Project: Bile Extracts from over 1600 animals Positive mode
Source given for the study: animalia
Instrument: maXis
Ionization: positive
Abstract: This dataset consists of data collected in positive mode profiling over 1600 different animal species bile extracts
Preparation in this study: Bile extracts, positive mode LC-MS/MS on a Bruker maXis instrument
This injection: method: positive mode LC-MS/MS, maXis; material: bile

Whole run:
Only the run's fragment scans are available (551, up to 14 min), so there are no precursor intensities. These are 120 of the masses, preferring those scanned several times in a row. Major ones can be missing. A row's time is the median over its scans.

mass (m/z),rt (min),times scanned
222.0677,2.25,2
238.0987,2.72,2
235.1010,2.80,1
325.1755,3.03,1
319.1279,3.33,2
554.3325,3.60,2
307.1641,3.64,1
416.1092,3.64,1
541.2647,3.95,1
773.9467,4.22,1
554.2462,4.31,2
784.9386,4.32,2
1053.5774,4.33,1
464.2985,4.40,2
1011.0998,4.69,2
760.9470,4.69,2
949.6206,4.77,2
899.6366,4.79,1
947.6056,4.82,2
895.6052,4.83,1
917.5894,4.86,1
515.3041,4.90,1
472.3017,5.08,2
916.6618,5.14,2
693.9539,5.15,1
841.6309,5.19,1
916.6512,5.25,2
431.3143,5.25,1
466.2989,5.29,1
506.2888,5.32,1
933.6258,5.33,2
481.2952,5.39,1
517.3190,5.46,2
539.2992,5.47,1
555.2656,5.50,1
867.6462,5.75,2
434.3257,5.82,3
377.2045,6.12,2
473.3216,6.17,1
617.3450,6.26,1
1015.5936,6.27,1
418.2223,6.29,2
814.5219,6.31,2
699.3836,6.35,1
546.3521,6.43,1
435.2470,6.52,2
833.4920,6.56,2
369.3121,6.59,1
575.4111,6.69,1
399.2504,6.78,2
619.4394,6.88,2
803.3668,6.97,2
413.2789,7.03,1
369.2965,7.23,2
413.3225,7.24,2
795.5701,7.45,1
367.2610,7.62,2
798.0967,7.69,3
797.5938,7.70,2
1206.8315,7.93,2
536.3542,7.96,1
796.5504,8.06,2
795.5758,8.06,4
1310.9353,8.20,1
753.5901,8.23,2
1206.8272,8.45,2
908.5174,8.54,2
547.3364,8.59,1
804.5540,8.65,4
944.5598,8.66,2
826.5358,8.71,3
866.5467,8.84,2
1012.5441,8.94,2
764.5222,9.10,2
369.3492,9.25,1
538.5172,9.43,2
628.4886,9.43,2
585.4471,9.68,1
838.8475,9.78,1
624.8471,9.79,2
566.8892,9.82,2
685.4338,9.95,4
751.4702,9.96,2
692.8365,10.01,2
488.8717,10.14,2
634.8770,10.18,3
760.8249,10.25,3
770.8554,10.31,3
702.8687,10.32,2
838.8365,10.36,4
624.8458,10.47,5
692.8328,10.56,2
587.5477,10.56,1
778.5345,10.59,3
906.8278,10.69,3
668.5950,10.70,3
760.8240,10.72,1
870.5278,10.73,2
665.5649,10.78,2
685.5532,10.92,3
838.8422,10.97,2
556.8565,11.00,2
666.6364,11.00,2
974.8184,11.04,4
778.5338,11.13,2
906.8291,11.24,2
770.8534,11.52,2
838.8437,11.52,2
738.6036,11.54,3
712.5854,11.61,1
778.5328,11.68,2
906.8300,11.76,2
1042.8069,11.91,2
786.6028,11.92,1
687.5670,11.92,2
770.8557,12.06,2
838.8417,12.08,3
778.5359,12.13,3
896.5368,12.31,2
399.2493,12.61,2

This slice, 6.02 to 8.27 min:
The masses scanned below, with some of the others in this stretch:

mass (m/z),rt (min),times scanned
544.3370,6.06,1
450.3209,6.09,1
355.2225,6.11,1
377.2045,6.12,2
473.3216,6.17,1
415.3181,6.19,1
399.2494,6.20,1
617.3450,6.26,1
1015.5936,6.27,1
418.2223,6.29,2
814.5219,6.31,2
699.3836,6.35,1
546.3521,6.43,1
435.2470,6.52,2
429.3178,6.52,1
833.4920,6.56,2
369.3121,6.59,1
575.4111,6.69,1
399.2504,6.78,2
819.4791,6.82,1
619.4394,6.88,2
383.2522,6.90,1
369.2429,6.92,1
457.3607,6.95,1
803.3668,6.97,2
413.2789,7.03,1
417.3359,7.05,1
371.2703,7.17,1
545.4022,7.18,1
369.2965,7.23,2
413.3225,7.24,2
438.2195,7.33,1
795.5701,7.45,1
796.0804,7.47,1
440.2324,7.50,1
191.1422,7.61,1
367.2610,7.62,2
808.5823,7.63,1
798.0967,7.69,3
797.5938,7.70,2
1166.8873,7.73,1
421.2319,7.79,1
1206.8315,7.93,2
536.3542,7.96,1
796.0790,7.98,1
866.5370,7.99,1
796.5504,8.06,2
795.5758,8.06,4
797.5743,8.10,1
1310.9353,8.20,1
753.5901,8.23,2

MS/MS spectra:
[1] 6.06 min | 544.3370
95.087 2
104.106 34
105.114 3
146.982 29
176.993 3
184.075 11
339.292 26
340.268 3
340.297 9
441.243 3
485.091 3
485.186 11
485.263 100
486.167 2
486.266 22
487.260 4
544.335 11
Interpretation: Ion C26H52NNaO7P+, likely [M+Na]+ of C26H52NO7P; structure open. Confidence 0.97.
Annotated peaks: m/z 104.106 C5H14NO+; m/z 146.982 C2H5NaO4P+; m/z 184.075 C12H10NO+; m/z 485.263 C23H43NaO7P+ loss of C3H9N; m/z 544.335 C26H52NNaO7P+ (precursor)

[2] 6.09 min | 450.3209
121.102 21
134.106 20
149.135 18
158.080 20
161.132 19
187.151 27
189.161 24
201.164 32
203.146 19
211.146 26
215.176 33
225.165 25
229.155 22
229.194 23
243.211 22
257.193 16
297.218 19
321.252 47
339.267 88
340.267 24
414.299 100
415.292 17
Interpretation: Composition C26H44NO5+; not identified further. Confidence 1.00. Class: Steroids and steroid derivatives.
Annotated peaks: m/z 121.102 C9H13+; m/z 158.080 C7H12NO3+; m/z 161.132 C12H17+; m/z 201.164 C15H21+; m/z 211.146 C16H19+; m/z 225.165 C17H21+; m/z 229.194 C17H25+; m/z 243.211 C18H27+; m/z 339.267 C24H35O+; m/z 414.299 C26H40NO3+ loss of 2 H2O

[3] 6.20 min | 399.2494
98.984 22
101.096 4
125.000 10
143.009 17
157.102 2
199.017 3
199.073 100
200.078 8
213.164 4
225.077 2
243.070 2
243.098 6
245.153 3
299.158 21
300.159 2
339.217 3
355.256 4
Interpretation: Formula C18H39O7P, ion [M+H]+. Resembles Tri(butoxyethyl)phosphate (CCCCOCCOP(=O)(OCCOCCCC)OCCOCCCC) but not peak for peak; possibly an isomer.
Annotated peaks: m/z 125.000 C2H6O4P+; m/z 143.009 C2H8O5P+; m/z 199.073 C6H16O5P+; m/z 243.098 C8H20O6P+ loss of C10H20O; m/z 299.158 C12H28O6P+ loss of C6H12O

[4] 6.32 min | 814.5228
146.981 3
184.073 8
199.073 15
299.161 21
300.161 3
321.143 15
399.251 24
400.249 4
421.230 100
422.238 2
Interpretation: Ion formula probably C36H82NO14P2+. This ion alone may not settle the call. Confidence 0.51.
Annotated peaks: m/z 184.073 C5H15NO4P+; m/z 321.143 C14H26O6P+

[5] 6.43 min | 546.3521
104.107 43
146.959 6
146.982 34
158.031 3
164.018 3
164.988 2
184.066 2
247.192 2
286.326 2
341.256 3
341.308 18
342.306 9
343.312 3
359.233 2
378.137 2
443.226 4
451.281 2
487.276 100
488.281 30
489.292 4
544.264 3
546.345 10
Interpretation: [M+Na]+ of C26H54NO7P. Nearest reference: LPC 18:0; the fit is partial.
Annotated peaks: m/z 104.107 C5H14NO+; m/z 487.276 C23H45NaO7P+ loss of C3H9N; m/z 546.345 C26H54NNaO7P+ (precursor)

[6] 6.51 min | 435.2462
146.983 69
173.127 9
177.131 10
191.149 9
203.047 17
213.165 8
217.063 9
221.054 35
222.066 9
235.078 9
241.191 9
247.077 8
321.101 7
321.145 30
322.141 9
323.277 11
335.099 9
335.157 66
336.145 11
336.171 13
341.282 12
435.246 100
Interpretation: Ion C19H41NaO7P+, likely [M+Na]+ of C19H41O7P; structure open. Confidence 0.82.
Candidates for C19H41O7P [M+Na]+, with the chance of each: CCCCOCCCOP(=O)(OCCOCCCC)OCCOCCCC (in silico), p=0.10; CCCCCOCCOP(=O)(OCCOCCCC)OCCOCCCC (in silico), p=0.09; something else, p=0.81
Annotated peaks: m/z 213.165 C16H21+; m/z 221.054 C6H15NaO5P+; m/z 321.145 C12H27NaO6P+ loss of C7H14O; m/z 335.157 C13H29NaO6P+ loss of C6H12O; m/z 435.246 C19H41NaO7P+ (precursor)

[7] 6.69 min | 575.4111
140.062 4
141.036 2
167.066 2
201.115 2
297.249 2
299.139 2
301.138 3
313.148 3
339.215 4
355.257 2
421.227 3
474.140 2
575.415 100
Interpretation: Ion formula probably C30H60N2O6P+. A better scan would help confirm this.

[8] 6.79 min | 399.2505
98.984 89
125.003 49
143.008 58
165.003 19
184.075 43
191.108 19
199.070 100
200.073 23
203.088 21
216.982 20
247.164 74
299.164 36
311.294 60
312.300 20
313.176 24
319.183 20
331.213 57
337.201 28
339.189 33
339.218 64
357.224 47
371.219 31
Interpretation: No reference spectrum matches. No confident formula. Mass differences fit C2H4 to 371.219.

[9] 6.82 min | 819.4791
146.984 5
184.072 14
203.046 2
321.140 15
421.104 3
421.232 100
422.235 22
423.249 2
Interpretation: Composition C36H78NaO14P2+; not identified further. Confidence 0.97. Class: Organic phosphoric acids and derivatives.
Annotated peaks: m/z 146.984 C4H4O4P+

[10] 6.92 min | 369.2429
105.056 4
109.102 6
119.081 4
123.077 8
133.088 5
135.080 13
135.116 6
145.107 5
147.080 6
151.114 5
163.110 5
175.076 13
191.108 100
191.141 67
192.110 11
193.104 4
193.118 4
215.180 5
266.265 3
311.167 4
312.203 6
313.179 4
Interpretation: Ion C24H33O3+, likely [M+H]+ of C24H32O3; structure open. Confidence 0.88.
Annotated peaks: m/z 109.102 C8H13+; m/z 135.080 C9H11O+; m/z 135.116 C10H15+; m/z 147.080 C10H11O+; m/z 163.110 C11H15O+; m/z 175.076 C11H11O2+ loss of C13H22O; m/z 191.108 C12H15O2+ loss of C12H18O; m/z 191.141 C13H19O+ loss of C11H14O2; m/z 215.180 C16H23+ loss of C8H10O3; m/z 313.179 C20H25O3+ loss of C4H8

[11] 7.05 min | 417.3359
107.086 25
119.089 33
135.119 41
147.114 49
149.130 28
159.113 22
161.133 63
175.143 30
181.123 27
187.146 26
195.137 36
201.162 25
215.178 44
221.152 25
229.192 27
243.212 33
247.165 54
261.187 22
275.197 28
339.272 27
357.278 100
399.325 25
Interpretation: Composition C27H45O3+; not identified further. Confidence 1.00. Class: Steroids and steroid derivatives.
Candidates for C27H46O4 [M+H-H2O]+, with the chance of each: CC(C)OC(=O)CCC(C)C1CCC2C3CC(O)C4CC(O)CCC4(C)C3CCC12C (in silico), p=0.12; CC(C)OC(=O)CCC(C)C1CCC2C3C(O)CC4CC(O)CCC4(C)C3CCC12C, p=0.12; CC(C)OC1CC2CC(O)CCC2(C)C2CCC3(C)C(C(C)CCC(=O)O)CCC3C12, p=0.06; something else, p=0.70
Annotated peaks: m/z 107.086 C8H11+; m/z 161.133 C12H17+; m/z 181.123 C11H17O2+; m/z 195.137 C12H19O2+; m/z 201.162 C15H21+; m/z 215.178 C16H23+; m/z 221.152 C14H21O2+ loss of C13H24O; m/z 229.192 C17H25+ loss of C10H20O3; m/z 243.212 C18H27+ loss of C9H18O3; m/z 261.187 C17H25O2+ loss of C10H20O; m/z 357.278 C24H37O2+ loss of C3H8O; m/z 399.325 C27H43O2+ loss of H2O

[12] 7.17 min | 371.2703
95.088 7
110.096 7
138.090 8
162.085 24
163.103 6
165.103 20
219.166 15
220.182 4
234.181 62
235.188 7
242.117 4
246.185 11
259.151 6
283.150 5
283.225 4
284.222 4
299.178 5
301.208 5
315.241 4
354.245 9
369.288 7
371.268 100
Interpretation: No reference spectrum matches. No confident formula. Mass differences fit NH3 to 354.245. Small ions: 110.096 C7H12N+.

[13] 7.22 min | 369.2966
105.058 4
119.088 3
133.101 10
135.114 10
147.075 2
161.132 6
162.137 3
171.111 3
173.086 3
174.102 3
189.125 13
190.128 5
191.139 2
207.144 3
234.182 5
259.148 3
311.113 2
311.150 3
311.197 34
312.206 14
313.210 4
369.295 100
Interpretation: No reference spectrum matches. No confident formula. Small ions: 147.075 C5H11N2O3+, 133.101 C10H13+.

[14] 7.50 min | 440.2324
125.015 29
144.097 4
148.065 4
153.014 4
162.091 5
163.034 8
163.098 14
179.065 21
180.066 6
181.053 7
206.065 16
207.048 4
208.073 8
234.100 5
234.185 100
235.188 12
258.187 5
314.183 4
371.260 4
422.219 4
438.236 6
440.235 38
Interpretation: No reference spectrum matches. No confident formula.

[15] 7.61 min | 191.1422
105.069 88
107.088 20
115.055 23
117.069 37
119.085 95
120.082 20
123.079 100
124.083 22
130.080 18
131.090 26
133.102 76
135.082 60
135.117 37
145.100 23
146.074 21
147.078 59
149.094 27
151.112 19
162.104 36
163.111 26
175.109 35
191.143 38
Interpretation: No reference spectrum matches. Tentative formulas, best first: C13H19O+, score 0.48. Mass differences fit C2H4 to 163.111, C3H6 to 149.094, C2H6O to 145.100, C5H8 to 123.079. Small ions: 135.117 C10H15+, 119.085 C9H11+.

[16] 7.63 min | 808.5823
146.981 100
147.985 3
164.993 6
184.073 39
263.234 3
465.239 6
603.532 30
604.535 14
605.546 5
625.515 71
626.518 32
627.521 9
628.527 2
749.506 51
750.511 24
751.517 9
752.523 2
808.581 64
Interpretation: Composition C44H84NNaO8P+; not identified further. Confidence 0.95. Class: Glycerophospholipids.
Annotated peaks: m/z 146.981 C2H5NaO4P+; m/z 465.239 C23H39NaO6P+; m/z 749.506 C41H75NaO8P+ loss of C3H9N; m/z 751.517 C41H77NaO8P+ loss of C3H7N; m/z 808.581 C44H84NNaO8P+ (precursor)

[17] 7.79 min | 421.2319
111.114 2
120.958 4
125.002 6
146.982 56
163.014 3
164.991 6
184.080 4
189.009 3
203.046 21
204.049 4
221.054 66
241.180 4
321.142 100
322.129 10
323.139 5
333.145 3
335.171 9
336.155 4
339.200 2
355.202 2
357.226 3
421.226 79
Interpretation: [M+Na]+ of C18H39O7P. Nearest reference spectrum Tri(butoxyethyl)phosphate, CCCCOCCOP(=O)(OCCOCCCC)OCCOCCCC; the fit is partial, so an isomer is as likely.
Annotated peaks: m/z 146.982 C2H5NaO4P+; m/z 221.054 C6H15NaO5P+; m/z 241.180 C14H25O3+; m/z 321.142 C12H27NaO6P+ loss of C6H12O

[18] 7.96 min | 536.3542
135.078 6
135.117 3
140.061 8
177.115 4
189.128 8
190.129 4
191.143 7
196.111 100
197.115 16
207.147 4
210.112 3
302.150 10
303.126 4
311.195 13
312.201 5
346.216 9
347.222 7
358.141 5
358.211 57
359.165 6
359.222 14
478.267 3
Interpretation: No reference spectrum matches. Tentative formulas, best first: C30H50NO7+, score 0.25.

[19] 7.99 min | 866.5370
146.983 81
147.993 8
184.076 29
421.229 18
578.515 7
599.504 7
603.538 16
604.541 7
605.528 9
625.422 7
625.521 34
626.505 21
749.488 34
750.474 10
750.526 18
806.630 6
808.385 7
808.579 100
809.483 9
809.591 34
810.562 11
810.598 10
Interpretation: Ion formula probably C41H82NNaO14P+. This ion alone may not settle the call. Confidence 0.50.
Annotated peaks: m/z 146.983 C4H4O4P+; m/z 184.076 C12H10NO+; m/z 603.538 C39H71O4+; m/z 809.483 C38H75NaO14P+ loss of C3H7N

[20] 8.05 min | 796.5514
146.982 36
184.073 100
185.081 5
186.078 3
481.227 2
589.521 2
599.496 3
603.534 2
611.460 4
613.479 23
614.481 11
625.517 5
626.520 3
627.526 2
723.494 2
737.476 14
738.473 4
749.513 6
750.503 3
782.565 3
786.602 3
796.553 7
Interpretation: Ion formula probably C42H80NNaO9P+. Confidence 0.64.
Annotated peaks: m/z 146.982 C2H5NaO4P+; m/z 185.081 C9H13O4+; m/z 737.476 C39H71NaO9P+ loss of C3H9N; m/z 738.473 C38H70NNaO9P+ loss of C4H10; m/z 749.513 C41H75NaO8P+ loss of CH5NO; m/z 796.553 C42H80NNaO9P+ (precursor)

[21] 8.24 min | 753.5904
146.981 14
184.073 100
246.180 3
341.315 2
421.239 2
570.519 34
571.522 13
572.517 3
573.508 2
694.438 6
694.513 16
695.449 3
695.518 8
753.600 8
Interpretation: Ion formula probably C41H83N2NaO6P+. Confidence 0.81. Class: Sphingolipids.
Annotated peaks: m/z 694.513 C38H74NNaO6P+ loss of C3H9N

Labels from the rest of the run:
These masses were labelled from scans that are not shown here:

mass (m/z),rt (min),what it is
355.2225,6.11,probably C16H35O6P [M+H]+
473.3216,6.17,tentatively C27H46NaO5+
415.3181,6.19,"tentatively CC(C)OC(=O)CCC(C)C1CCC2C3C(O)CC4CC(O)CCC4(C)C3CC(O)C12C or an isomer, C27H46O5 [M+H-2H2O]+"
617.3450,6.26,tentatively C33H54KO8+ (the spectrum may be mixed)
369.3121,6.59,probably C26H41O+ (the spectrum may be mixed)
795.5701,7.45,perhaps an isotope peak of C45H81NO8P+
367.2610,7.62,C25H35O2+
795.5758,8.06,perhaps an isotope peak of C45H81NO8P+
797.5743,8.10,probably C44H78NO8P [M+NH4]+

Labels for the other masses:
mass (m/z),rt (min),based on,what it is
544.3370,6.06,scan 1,probably C26H52NO7P [M+Na]+
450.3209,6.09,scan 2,C26H44NO5+
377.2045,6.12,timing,probably [M+Na]+ of the molecule that gives 355.2225 (C16H35O6P)
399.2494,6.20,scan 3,"tentatively Tri(butoxyethyl)phosphate or an isomer, C18H39O7P [M+H]+, usually a lab contaminant"
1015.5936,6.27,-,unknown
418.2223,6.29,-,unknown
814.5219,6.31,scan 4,tentatively C36H82NO14P2+
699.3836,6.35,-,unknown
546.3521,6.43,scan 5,"tentatively LPC 18:0 or an isomer, C26H54NO7P [M+Na]+"
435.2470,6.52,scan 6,probably C19H41O7P [M+Na]+
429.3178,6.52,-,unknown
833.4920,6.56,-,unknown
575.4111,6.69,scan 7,tentatively C30H60N2O6P+
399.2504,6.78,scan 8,unknown
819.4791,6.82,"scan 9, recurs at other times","C36H78NaO14P2+ (perhaps background, or a peak's tail)"
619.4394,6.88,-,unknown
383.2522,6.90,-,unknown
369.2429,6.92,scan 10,probably C24H32O3 [M+H]+
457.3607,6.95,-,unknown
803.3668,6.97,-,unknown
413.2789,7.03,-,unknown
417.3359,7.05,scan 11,C27H45O3+
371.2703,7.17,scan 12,unknown
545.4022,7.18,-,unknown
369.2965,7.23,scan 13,unknown
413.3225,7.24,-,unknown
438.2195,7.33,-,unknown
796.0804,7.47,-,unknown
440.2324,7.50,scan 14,unknown
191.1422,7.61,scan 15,unknown
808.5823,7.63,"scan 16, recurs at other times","C44H84NNaO8P+ (perhaps background, or a peak's tail)"
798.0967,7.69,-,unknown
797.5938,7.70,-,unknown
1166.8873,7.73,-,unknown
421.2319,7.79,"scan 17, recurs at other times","tentatively Tri(butoxyethyl)phosphate or an isomer, C18H39O7P [M+Na]+, usually a lab contaminant (perhaps background, or a peak's tail)"
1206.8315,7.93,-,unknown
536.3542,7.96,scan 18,unknown
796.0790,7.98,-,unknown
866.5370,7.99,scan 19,tentatively C41H82NNaO14P+
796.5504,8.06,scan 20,tentatively C42H80NNaO9P+
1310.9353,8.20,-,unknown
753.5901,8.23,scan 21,tentatively C41H83N2NaO6P+

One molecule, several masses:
- At 6.11 min, 2 masses probably come from one molecule, C16H35O6P: 355.2225 [M+H]+ and 377.2045 [M+Na]+.